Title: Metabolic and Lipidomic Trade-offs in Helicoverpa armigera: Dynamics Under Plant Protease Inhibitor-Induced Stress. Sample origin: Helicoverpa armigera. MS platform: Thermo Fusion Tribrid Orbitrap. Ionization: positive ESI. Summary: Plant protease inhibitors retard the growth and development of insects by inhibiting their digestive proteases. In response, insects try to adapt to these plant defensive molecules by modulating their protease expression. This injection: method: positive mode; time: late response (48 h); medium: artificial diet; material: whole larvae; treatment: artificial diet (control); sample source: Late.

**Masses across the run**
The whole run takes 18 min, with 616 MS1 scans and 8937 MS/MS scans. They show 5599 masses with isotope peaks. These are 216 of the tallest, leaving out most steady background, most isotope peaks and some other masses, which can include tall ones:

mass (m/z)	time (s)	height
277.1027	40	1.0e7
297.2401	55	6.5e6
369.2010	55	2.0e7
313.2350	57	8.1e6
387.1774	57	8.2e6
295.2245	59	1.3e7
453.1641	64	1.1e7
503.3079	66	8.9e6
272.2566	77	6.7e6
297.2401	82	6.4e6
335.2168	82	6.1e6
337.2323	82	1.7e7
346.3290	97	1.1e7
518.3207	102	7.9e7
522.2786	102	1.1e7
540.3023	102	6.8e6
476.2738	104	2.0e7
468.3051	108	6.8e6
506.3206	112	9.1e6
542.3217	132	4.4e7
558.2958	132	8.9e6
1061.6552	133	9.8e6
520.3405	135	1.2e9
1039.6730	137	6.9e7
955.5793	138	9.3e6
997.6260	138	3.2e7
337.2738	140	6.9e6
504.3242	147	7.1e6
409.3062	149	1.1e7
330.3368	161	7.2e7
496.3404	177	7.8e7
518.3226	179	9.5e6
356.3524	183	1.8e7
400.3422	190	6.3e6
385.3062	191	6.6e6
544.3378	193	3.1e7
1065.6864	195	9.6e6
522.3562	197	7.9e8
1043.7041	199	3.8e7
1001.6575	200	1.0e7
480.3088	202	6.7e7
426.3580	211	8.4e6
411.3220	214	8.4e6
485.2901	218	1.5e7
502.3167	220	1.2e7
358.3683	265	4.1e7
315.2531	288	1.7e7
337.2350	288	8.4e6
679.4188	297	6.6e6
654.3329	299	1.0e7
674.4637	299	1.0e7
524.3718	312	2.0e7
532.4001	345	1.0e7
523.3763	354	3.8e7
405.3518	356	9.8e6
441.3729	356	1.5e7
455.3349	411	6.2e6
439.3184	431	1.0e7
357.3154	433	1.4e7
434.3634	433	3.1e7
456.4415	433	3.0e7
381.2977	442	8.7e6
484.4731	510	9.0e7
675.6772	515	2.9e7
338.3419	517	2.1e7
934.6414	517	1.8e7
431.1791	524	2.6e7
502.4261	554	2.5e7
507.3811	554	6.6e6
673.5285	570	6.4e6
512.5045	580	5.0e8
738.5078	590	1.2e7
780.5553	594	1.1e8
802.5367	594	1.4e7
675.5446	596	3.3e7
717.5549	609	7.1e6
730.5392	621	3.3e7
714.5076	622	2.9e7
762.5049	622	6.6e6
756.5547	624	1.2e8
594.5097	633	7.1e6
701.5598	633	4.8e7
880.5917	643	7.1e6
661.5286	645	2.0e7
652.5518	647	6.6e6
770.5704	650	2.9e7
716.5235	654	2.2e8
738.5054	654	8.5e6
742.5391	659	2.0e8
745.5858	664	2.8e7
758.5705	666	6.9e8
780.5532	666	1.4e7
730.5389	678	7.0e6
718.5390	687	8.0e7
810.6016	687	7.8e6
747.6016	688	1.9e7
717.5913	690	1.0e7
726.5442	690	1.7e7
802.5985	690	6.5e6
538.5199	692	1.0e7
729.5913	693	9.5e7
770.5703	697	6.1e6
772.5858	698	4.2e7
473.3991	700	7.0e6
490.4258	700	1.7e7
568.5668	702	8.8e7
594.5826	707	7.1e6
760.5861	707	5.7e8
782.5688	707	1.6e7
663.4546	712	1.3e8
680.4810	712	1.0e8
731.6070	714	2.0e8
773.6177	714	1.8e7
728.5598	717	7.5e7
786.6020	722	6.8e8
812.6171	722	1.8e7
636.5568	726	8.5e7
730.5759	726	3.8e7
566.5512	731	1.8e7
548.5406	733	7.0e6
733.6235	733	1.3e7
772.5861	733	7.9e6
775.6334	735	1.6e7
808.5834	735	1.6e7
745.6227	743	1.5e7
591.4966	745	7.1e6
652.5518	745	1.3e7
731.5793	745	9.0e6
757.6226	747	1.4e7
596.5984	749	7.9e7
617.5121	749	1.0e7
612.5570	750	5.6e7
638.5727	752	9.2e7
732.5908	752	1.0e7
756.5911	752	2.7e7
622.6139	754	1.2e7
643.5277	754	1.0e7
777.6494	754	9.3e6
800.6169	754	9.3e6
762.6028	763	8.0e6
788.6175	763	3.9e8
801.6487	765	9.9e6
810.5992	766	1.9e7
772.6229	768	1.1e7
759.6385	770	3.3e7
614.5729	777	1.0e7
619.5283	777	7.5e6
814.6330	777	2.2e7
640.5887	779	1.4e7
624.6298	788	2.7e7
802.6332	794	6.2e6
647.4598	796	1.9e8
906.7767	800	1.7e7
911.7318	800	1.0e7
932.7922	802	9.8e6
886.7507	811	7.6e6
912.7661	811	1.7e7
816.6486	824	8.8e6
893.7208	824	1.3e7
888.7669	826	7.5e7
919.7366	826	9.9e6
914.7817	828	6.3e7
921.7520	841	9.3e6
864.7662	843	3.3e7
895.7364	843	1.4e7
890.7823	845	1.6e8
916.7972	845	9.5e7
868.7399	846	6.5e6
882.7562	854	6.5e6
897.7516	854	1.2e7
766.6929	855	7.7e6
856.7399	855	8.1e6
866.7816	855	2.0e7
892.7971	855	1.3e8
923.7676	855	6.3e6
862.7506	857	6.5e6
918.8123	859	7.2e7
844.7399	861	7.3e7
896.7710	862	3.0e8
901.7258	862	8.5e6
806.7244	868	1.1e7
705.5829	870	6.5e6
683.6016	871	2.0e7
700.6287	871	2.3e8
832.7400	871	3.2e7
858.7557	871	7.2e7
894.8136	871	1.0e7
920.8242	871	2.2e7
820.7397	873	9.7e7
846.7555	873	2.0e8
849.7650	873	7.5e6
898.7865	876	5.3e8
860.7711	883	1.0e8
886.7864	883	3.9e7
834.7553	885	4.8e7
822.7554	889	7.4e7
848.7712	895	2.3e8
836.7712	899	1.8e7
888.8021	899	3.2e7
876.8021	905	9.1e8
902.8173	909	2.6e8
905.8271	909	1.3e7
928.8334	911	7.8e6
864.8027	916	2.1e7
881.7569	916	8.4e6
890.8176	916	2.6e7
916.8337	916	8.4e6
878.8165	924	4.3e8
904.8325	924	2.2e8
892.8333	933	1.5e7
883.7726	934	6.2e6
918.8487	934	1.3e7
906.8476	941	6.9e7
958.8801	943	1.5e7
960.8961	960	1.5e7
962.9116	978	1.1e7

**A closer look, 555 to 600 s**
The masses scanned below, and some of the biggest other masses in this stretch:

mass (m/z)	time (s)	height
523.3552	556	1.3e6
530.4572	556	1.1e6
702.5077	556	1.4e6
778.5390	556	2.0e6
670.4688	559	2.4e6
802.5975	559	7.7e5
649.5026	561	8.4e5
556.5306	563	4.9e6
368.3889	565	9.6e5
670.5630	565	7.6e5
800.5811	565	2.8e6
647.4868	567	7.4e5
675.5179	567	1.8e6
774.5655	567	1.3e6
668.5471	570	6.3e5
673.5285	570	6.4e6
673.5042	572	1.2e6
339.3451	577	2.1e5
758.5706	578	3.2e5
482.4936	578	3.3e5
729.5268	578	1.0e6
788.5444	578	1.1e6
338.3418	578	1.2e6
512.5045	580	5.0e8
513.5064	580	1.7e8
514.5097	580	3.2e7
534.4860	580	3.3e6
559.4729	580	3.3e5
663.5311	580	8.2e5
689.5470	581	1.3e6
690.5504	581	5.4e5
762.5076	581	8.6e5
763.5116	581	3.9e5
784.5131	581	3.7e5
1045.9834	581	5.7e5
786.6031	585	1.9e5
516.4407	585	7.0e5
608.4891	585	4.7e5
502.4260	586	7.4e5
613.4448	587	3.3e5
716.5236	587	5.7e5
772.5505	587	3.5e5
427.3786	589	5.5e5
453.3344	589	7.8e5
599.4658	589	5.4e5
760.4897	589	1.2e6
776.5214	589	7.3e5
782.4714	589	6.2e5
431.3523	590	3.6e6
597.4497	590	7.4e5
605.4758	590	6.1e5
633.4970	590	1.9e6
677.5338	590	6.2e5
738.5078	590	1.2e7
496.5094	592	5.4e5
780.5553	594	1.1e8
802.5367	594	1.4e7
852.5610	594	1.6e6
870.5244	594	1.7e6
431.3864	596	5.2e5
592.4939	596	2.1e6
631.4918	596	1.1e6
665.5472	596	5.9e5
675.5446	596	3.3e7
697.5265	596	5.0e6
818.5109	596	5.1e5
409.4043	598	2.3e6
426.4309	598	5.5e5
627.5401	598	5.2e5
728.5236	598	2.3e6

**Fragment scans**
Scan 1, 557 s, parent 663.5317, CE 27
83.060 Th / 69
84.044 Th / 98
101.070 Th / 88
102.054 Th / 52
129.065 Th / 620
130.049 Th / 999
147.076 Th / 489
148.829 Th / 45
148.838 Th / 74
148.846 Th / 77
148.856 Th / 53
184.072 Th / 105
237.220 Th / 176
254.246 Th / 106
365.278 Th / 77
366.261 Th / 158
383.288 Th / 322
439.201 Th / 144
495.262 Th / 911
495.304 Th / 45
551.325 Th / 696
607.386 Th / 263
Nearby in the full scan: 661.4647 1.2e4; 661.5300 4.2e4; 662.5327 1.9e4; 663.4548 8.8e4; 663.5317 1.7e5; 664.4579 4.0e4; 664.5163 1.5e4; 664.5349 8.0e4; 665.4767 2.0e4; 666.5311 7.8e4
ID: C39H71N2O6+; most likely C39H70N2O6 as [M+H]+. No structure assigned. Class: Carboxylic acids and derivatives. A better scan would help confirm this.
Peaks: 83.060 = C4H7N2+ | 84.044 = C4H6NO+ | 101.070 = C4H9N2O+ | 102.054 = C4H8NO2+ | 129.065 = C5H9N2O2+ | 130.049 = C5H8NO3+ | 147.076 = C5H11N2O3+ | 237.220 = C16H29O+ | 254.246 = C16H32NO+ | 365.278 = C21H37N2O3+ | 366.261 = C21H36NO4+ | 383.288 = C21H39N2O4+
Candidates for C39H70N2O6 [M+H]+, with the chance of each: 17% CCCCCC=CCC=CCCCCCCCC(=O)OC(CCCCCCCC)CCCCCCC(=O)NC(CCC(N)=O)C(=O)O (in silico) | 83% none of these

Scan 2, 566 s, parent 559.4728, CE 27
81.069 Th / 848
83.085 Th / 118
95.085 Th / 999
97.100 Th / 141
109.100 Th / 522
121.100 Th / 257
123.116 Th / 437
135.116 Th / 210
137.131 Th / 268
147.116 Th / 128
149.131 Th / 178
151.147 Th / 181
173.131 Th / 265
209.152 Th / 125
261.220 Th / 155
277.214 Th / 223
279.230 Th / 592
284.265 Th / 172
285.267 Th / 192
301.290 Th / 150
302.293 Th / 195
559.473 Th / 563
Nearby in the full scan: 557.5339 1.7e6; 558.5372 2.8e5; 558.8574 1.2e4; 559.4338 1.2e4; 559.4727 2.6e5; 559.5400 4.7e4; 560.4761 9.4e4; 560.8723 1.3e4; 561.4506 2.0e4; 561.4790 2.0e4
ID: Best ion formula, uncertain: C36H63O4+.
Peaks: 81.069 = C6H9+ | 83.085 = C6H11+ | 95.085 = C7H11+ | 97.100 = C7H13+ | 109.100 = C8H13+ | 121.100 = C9H13+ | 123.116 = C9H15+ | 135.116 = C10H15+ | 137.131 = C10H17+ | 147.116 = C11H15+ | 149.131 = C11H17+ | 151.147 = C11H19+ | 173.131 = C13H17+ | 209.152 = C13H21O2+ | 261.220 = C18H29O+ | 277.214 = C18H29O2+ | 279.230 = C18H31O2+ | 559.473 = C36H63O4+ precursor

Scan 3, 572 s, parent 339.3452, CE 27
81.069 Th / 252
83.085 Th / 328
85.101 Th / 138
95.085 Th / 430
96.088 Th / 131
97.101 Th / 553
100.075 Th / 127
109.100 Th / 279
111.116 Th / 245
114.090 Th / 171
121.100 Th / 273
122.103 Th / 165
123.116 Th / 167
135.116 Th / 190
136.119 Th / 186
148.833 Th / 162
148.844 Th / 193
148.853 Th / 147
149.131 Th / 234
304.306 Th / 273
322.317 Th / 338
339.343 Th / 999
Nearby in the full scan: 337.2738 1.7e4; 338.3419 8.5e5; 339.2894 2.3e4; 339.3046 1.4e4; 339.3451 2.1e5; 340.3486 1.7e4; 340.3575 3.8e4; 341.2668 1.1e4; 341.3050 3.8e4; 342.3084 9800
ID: Tentatively the lipid FA 22:1 amide (C22H43NO, [M+H]+). What was isolated is the M+1 isotope of that ion.

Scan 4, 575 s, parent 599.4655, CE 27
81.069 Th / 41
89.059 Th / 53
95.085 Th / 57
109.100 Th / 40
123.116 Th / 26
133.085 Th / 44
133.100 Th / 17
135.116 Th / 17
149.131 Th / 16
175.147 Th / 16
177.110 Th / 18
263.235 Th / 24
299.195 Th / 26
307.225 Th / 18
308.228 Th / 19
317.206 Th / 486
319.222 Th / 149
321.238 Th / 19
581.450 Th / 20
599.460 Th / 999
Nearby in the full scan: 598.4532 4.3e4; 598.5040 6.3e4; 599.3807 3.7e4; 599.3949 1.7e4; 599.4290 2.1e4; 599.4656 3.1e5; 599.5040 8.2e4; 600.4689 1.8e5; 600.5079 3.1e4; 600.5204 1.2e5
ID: Best ion formula, uncertain: C36H64NaO5+. Another ion of the same compound would help confirm this.
Peaks: 81.069 = C6H9+ | 95.085 = C7H11+ | 109.100 = C8H13+ | 123.116 = C9H15+ | 263.235 = C18H31O+ | 299.195 = C18H28NaO2+ | 317.206 = C18H30NaO3+ | 319.222 = C18H32NaO3+ | 581.450 = C36H62NaO4+ loss of H2O | 599.460 = C36H64NaO5+ precursor

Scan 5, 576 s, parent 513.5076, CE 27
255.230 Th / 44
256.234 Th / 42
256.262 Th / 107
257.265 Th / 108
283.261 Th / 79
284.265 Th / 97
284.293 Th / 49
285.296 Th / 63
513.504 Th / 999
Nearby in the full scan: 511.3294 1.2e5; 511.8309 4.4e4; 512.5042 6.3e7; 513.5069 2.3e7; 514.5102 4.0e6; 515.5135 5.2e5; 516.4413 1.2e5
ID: The ion is C32H66NO3+. What was isolated is the M+1 isotope of that ion.

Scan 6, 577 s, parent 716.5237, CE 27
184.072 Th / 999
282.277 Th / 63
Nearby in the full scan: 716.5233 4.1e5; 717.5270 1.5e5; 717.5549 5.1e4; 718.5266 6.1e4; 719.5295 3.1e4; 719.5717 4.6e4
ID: The ion is C39H75NO8P+. Class: Glycerophospholipids.
Peaks: 184.072 = C5H15NO4P+ | 282.277 = C18H36NO+

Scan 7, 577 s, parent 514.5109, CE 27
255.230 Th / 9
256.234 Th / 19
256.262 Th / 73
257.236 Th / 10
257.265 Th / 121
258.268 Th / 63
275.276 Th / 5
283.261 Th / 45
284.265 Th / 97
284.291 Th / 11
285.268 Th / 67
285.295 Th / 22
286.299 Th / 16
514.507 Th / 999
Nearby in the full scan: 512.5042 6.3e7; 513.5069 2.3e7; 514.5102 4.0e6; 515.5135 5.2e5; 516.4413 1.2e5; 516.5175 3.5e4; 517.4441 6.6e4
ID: Best ion formula, uncertain: C32H66NO3+. What was isolated is the M+2 isotope of that ion.

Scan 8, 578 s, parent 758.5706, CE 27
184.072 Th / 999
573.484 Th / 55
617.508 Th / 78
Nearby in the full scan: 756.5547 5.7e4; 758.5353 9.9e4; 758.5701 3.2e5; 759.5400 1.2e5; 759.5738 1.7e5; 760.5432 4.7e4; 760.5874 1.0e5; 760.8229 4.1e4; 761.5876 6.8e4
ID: Fragments are those of a phosphatidylcholine. Mass fits PC 34:2, C42H80NO8P, as [M+H]+. Sum composition; the individual chains are not resolved.
Peaks: 184.072 = C5H15NO4P+ | 573.484 = C37H65O4+ | 617.508 = C39H69O5+

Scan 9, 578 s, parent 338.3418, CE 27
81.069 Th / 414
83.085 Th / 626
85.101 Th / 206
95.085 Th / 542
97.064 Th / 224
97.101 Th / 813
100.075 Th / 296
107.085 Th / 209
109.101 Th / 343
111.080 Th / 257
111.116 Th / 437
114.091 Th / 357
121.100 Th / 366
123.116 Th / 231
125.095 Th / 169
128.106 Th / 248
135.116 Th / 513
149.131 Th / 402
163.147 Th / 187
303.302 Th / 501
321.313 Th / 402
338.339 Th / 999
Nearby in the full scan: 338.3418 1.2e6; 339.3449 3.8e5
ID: C22H44NO+; most likely C22H43NO as [M+H]+. No structure assigned. Class: Fatty Acyls.
Peaks: 81.069 = C6H9+ | 83.085 = C6H11+ | 85.101 = C6H13+ | 95.085 = C7H11+ | 97.064 = C6H9O+ | 97.101 = C7H13+ | 100.075 = C5H10NO+ | 107.085 = C8H11+ | 109.101 = C8H13+ | 111.080 = C7H11O+ | 111.116 = C8H15+ | 114.091 = C6H12NO+ | 121.100 = C9H13+ | 123.116 = C9H15+ | 125.095 = C8H13O+ | 128.106 = C7H14NO+ | 135.116 = C10H15+ | 149.131 = C11H17+ | 163.147 = C12H19+ | 303.302 = C22H39+ loss of H2O + NH3 | 321.313 = C22H41O+ loss of NH3 | 338.339 = C22H44NO+ precursor

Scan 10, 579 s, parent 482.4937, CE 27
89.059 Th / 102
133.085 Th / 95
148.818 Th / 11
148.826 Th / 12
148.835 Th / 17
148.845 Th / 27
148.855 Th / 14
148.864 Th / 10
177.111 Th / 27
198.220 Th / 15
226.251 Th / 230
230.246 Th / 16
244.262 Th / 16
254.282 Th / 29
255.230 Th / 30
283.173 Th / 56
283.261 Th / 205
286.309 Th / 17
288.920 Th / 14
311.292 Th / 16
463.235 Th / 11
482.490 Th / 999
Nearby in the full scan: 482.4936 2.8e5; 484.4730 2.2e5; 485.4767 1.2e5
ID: Small ions: 133.085 C6H13O3+, 89.059 C4H9O2+.

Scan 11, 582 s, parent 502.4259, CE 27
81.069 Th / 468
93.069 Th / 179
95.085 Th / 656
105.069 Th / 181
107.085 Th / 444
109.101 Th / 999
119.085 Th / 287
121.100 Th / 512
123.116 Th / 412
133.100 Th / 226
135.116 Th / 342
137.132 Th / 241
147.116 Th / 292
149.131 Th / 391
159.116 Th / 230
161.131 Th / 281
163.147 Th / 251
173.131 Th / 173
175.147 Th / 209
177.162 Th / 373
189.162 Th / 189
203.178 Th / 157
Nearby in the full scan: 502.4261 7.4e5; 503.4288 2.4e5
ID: The ion is C32H56NO3+.
Peaks: 81.069 = C6H9+ | 93.069 = C7H9+ | 95.085 = C7H11+ | 105.069 = C8H9+ | 107.085 = C8H11+ | 109.101 = C8H13+ | 119.085 = C9H11+ | 121.100 = C9H13+ | 123.116 = C9H15+ | 133.100 = C10H13+ | 135.116 = C10H15+ | 137.132 = C10H17+ | 147.116 = C11H15+ | 149.131 = C11H17+ | 159.116 = C12H15+ | 161.131 = C12H17+ | 163.147 = C12H19+ | 173.131 = C13H17+ | 175.147 = C13H19+ | 177.162 = C13H21+ | 189.162 = C14H21+ | 203.178 = C15H23+

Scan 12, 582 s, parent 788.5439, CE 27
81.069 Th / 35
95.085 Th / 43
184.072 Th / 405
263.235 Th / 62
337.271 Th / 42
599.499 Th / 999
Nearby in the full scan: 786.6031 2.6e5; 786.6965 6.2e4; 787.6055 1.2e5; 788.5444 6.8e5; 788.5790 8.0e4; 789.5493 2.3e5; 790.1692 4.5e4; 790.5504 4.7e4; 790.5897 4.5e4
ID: The ion is C42H79NO10P+. Class: Glycerophospholipids.
Peaks: 95.085 = C7H11+ | 184.072 = C5H15NO4P+ | 263.235 = C18H31O+ | 337.271 = C21H37O3+ | 599.499 = C39H67O4+

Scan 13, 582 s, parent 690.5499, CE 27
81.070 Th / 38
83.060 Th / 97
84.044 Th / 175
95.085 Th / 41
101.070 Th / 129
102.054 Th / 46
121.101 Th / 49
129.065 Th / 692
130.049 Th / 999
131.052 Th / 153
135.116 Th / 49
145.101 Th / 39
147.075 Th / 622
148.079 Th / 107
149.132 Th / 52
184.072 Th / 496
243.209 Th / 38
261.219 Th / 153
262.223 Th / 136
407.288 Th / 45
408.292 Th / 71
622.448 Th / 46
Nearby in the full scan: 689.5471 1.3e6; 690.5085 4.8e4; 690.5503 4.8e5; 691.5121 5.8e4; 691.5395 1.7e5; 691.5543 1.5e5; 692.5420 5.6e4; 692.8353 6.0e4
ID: Small ions: 149.132 C11H17+, 147.075 C5H11N2O3+, 130.049 C5H8NO3+, 129.065 C5H9N2O2+, 101.070 C4H9N2O+, 84.044 C4H6NO+, 83.060 C4H7N2+.

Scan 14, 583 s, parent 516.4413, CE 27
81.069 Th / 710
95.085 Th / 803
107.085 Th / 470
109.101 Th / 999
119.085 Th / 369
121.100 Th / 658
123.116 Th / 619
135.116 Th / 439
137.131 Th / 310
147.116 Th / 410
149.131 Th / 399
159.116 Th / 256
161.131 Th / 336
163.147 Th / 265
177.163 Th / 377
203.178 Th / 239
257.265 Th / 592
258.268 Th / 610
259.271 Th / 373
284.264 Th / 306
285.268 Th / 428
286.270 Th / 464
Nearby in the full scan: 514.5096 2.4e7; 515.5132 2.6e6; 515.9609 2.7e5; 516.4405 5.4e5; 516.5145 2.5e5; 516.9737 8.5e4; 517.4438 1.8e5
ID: Formula candidates: C33H58NO3+, score 0.50. The first would be C33H57NO3 as [M+H]+. Under C33H58NO3+: fragments: 203.178 C15H23+, 177.163 C13H21+, 163.147 C12H19+, 161.131 C12H17+, 159.116 C12H15+, 149.131 C11H17+, 147.116 C11H15+, 137.131 C10H17+, 135.116 C10H15+, 123.116 C9H15+, 121.100 C9H13+, 119.085 C9H11+, 109.101 C8H13+, 107.085 C8H11+, 95.085 C7H11+, 81.069 C6H9+. The spectrum may be mixed.

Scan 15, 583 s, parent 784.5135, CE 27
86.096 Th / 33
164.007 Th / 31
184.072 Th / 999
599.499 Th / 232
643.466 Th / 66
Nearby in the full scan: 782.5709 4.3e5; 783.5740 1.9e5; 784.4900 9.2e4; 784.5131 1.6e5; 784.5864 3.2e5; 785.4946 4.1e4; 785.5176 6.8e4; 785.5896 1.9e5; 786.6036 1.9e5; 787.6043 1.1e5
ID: [M+H]+ of PS 36:4, C42H74NO10P.
Peaks: 184.072 = C5H15NO4P+ | 599.499 = C39H67O4+ loss of C3H8NO6P | 643.466 = C36H68O7P+ loss of C6H7NO3

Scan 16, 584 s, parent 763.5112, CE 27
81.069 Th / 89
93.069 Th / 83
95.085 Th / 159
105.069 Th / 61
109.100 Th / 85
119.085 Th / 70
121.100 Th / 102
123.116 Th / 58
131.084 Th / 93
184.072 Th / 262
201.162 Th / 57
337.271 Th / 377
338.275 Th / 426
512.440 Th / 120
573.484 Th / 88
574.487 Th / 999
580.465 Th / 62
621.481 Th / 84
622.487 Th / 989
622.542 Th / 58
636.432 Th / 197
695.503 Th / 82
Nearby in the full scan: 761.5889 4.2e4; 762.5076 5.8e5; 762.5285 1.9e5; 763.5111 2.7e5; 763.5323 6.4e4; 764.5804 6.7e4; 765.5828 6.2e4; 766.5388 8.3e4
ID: The ion is C43H73NO8P+. What was isolated is the M+1 isotope of that ion.

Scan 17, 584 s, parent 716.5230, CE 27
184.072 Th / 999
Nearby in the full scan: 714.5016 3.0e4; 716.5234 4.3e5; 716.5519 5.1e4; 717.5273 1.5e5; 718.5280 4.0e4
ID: The ion is C39H75NO8P+. Class: Glycerophospholipids.
Peaks: 184.072 = C5H15NO4P+

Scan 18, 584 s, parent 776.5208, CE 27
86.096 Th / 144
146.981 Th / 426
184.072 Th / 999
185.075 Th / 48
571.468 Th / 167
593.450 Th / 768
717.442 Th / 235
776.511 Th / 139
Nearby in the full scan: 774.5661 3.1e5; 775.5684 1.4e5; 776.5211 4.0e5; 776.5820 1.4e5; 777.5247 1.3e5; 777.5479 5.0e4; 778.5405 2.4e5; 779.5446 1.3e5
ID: The ion is C42H76NNaO8P+. Class: Glycerophospholipids.
Peaks: 86.096 = C5H12N+ | 146.981 = C2H5NaO4P+ | 717.442 = C39H67NaO8P+ loss of C3H9N | 776.511 = C42H76NNaO8P+ precursor

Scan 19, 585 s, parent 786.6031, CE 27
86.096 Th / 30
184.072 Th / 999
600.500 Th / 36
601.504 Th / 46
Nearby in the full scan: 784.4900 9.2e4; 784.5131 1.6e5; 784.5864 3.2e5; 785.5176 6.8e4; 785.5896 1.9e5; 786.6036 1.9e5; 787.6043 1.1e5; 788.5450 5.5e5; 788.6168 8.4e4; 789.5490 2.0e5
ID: [M+H]+ of PC 36:2, C44H84NO8P (rule-based lipid annotation).
Peaks: 184.072 = C5H15NO4P+

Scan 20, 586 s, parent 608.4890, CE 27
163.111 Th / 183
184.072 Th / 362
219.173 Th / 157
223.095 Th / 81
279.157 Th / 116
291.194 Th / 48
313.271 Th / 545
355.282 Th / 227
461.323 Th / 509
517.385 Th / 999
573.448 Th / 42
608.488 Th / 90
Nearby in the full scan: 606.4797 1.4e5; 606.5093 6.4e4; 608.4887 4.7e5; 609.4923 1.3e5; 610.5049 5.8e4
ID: Formula candidates: C36H66NO6+, score 0.54. The first would be C36H62O6 as [M+NH4]+. Under C36H66NO6+: fragment formulas: 573.448 C36H61O5+, 355.282 C21H39O4+, 313.271 C19H37O3+, 291.194 C18H27O3+, 279.157 C16H23O4+, 223.095 C12H15O4+, 219.173 C15H23O+, 163.111 C11H15O+.

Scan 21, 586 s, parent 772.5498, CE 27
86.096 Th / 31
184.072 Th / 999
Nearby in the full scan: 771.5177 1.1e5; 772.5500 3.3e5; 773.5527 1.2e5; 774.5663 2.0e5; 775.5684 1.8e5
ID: Probably PC 34:3;O, C42H78NO9P, as [M+H]+.
Peaks: 184.072 = C5H15NO4P+

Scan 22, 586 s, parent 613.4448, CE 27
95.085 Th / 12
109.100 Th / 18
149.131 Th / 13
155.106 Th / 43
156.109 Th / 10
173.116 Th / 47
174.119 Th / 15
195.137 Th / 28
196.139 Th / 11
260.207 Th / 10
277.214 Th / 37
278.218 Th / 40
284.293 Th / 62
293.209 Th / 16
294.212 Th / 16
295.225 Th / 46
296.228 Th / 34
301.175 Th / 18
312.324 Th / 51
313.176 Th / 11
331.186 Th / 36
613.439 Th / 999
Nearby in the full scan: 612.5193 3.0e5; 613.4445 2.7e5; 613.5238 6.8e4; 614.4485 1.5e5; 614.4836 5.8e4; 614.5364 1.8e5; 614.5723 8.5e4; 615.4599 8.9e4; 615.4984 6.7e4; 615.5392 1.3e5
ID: The ion is C36H62NaO6+. Another ion of the same compound would help confirm this.
Peaks: 95.085 = C7H11+ | 109.100 = C8H13+ | 149.131 = C11H17+ | 155.106 = C9H15O2+ | 173.116 = C9H17O3+ | 195.137 = C12H19O2+ | 277.214 = C18H29O2+ | 293.209 = C18H29O3+ | 295.225 = C18H31O3+ | 301.175 = C17H26NaO3+ | 313.176 = C18H26NaO3+ | 331.186 = C18H28NaO4+ | 613.439 = C36H62NaO6+ precursor

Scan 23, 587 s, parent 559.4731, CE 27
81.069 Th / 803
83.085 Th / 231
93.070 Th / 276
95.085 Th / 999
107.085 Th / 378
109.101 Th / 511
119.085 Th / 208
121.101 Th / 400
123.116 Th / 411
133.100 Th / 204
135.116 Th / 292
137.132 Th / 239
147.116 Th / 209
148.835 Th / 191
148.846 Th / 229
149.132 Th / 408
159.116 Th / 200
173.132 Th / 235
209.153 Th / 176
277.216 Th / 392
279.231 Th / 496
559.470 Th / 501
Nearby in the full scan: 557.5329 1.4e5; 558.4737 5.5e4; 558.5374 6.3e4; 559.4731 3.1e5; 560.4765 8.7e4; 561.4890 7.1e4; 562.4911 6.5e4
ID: Formula only (level 4): ion C36H63O4+; adduct uncertain.
Peaks: 81.069 = C6H9+ | 83.085 = C6H11+ | 93.070 = C7H9+ | 95.085 = C7H11+ | 107.085 = C8H11+ | 109.101 = C8H13+ | 119.085 = C9H11+ | 121.101 = C9H13+ | 123.116 = C9H15+ | 133.100 = C10H13+ | 135.116 = C10H15+ | 137.132 = C10H17+ | 147.116 = C11H15+ | 149.132 = C11H17+ | 159.116 = C12H15+ | 173.132 = C13H17+ | 209.153 = C13H21O2+ | 277.216 = C18H29O2+ | 279.231 = C18H31O2+ | 559.470 = C36H63O4+ precursor

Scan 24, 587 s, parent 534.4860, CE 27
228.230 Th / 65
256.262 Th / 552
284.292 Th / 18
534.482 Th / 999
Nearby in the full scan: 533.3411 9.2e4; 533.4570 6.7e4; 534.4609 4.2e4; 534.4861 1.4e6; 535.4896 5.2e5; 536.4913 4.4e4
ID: The ion is C32H65NNaO3+. Another ion of the same compound would help confirm this.
Peaks: 228.230 = C14H30NO+ | 256.262 = C16H34NO+ | 534.482 = C32H65NNaO3+ precursor

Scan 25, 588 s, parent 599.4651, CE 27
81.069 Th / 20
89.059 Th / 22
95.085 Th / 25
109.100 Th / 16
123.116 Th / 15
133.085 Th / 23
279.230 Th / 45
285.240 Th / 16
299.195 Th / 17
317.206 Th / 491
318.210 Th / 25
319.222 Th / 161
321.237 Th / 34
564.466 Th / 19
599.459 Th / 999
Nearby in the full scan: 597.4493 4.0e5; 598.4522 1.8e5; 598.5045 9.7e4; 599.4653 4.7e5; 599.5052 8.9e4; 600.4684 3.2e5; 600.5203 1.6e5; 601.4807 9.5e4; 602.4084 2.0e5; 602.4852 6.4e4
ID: The ion is C36H64NaO5+. Another ion of the same compound would help confirm this.
Peaks: 81.069 = C6H9+ | 95.085 = C7H11+ | 279.230 = C18H31O2+ | 317.206 = C18H30NaO3+ | 319.222 = C18H32NaO3+ | 321.237 = C18H34NaO3+ | 599.459 = C36H64NaO5+ precursor

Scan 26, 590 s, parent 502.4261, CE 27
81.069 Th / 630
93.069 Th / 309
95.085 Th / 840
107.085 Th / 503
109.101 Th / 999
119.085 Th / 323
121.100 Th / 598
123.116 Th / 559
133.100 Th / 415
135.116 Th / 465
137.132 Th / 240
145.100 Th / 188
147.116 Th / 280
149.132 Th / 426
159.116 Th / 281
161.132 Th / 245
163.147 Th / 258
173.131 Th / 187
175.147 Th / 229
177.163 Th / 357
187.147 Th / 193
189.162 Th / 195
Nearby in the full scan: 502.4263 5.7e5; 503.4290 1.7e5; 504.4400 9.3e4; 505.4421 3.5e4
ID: The ion is C32H56NO3+.
Peaks: 81.069 = C6H9+ | 93.069 = C7H9+ | 95.085 = C7H11+ | 107.085 = C8H11+ | 109.101 = C8H13+ | 119.085 = C9H11+ | 121.100 = C9H13+ | 123.116 = C9H15+ | 133.100 = C10H13+ | 135.116 = C10H15+ | 137.132 = C10H17+ | 145.100 = C11H13+ | 147.116 = C11H15+ | 149.132 = C11H17+ | 159.116 = C12H15+ | 161.132 = C12H17+ | 163.147 = C12H19+ | 173.131 = C13H17+ | 175.147 = C13H19+ | 177.163 = C13H21+ | 187.147 = C14H19+ | 189.162 = C14H21+

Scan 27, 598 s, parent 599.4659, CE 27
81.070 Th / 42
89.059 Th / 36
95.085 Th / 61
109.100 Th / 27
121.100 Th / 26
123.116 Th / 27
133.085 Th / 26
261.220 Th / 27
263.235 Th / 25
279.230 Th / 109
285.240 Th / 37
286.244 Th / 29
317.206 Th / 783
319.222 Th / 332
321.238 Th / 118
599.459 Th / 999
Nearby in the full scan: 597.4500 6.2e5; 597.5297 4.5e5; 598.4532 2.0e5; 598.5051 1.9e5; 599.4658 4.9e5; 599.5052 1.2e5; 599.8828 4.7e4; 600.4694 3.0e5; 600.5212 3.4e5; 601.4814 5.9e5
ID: C36H64NaO5+; most likely C36H64O5 as [M+Na]+. No structure assigned. Another ion of the same compound would help confirm this.
Peaks: 81.070 = C6H9+ | 95.085 = C7H11+ | 279.230 = C18H31O2+ | 285.240 = C17H33O3+ | 317.206 = C18H30NaO3+ | 319.222 = C18H32NaO3+ | 321.238 = C18H34NaO3+ | 599.459 = C36H64NaO5+ precursor

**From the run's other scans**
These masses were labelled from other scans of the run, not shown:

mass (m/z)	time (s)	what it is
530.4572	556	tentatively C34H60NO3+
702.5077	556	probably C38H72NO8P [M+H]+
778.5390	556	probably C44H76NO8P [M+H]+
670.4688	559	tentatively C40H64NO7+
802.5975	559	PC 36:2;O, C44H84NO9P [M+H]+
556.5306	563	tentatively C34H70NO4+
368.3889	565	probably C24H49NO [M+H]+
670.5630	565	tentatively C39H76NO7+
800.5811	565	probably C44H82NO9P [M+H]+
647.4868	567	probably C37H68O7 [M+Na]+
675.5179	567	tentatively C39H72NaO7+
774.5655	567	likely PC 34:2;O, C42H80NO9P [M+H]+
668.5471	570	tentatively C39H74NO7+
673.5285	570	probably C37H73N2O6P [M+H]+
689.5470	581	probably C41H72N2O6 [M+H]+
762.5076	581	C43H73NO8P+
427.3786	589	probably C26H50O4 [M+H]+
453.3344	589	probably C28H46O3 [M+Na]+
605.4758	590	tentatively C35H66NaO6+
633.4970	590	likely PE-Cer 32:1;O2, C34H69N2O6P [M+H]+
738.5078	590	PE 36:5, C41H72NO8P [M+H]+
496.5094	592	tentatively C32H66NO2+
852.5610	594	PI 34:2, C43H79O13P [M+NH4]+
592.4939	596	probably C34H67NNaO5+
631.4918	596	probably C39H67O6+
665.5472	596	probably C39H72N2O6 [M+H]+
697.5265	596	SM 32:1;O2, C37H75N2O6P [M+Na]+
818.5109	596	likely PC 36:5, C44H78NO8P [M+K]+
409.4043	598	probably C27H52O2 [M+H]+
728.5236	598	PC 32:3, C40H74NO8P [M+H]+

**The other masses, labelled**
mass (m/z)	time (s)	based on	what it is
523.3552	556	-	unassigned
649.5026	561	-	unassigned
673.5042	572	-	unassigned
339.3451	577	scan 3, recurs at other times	perhaps an isotope peak of C22H44NO+ (perhaps background, or a peak's tail)
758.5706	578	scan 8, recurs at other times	PC 34:2, C42H80NO8P [M+H]+ (perhaps background, or a peak's tail)
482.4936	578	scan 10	unassigned
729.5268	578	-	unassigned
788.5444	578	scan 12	C42H79NO10P+
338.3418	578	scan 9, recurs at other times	probably C22H43NO [M+H]+ (perhaps background, or a peak's tail)
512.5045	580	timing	probably [M+H]+ of the molecule that gives 534.4860 (C32H65NO3)
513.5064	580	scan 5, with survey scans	probably an isotope peak of 512.5045
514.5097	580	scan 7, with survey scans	probably an isotope peak of 512.5045
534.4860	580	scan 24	probably C32H65NNaO3+, which with 512.5045 and 1045.9834 fits [M+Na]+ of C32H65NO3
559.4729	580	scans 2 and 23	tentatively C36H63O4+
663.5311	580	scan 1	probably C39H70N2O6 [M+H]+
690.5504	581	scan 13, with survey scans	probably an isotope peak of 689.5470
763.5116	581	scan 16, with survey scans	probably an isotope peak of 762.5076
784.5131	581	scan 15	PS 36:4, C42H74NO10P [M+H]+
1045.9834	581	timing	probably [2M+Na]+ of the molecule that gives 534.4860 (C32H65NO3)
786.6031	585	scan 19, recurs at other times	PC 36:2, C44H84NO8P [M+H]+ (perhaps background, or a peak's tail)
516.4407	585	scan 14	unassigned
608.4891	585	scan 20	unassigned
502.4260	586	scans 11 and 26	C32H56NO3+
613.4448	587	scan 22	probably C36H62NaO6+
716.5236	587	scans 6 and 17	C39H75NO8P+
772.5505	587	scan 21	likely PC 34:3;O, C42H78NO9P [M+H]+
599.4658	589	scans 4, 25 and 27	probably C36H64O5 [M+Na]+
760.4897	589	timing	probably [M+Na]+ of the molecule that gives 738.5078 (PE 36:5)
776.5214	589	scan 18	C42H76NNaO8P+
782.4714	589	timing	probably [M+2Na-H]+ of the molecule that gives 738.5078 (PE 36:5)
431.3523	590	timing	probably [M+H]+ of the molecule that gives 453.3344 (C28H46O3)
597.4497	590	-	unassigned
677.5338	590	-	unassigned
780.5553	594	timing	probably [M+H]+ of the molecule that gives 818.5109 (likely PC 36:5)
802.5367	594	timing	probably [M+Na]+ of the molecule that gives 818.5109 (likely PC 36:5)
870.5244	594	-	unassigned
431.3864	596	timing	probably [M+Na]+ of the molecule that gives 409.4043 (C27H52O2)
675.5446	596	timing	probably [M+H]+ of the molecule that gives 697.5265 (SM 32:1;O2)
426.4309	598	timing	probably [M+NH4]+ of the molecule that gives 409.4043 (C27H52O2)
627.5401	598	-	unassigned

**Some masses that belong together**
- At 580 s, 3 masses probably come from one molecule, C32H65NO3: 534.4860 [M+Na]+, 512.5045 [M+H]+ and 1045.9834 [2M+Na]+.
- At 589 s, 2 masses probably come from one molecule, C28H46O3: 453.3344 [M+Na]+ and 431.3523 [M+H]+.
- At 590 s, 3 masses probably come from one molecule, PE 36:5 (C41H72NO8P): 738.5078 [M+H]+, 760.4897 [M+Na]+ and 782.4714 [M+2Na-H]+.
- At 596 s, 2 masses probably come from one molecule, SM 32:1;O2 (C37H75N2O6P): 697.5265 [M+Na]+ and 675.5446 [M+H]+.
- At 596 s, 3 masses probably come from one molecule, likely PC 36:5 (C44H78NO8P): 818.5109 [M+K]+, 780.5553 [M+H]+ and 802.5367 [M+Na]+.
- At 598 s, 3 masses probably come from one molecule, C27H52O2: 409.4043 [M+H]+, 431.3864 [M+Na]+ and 426.4309 [M+NH4]+.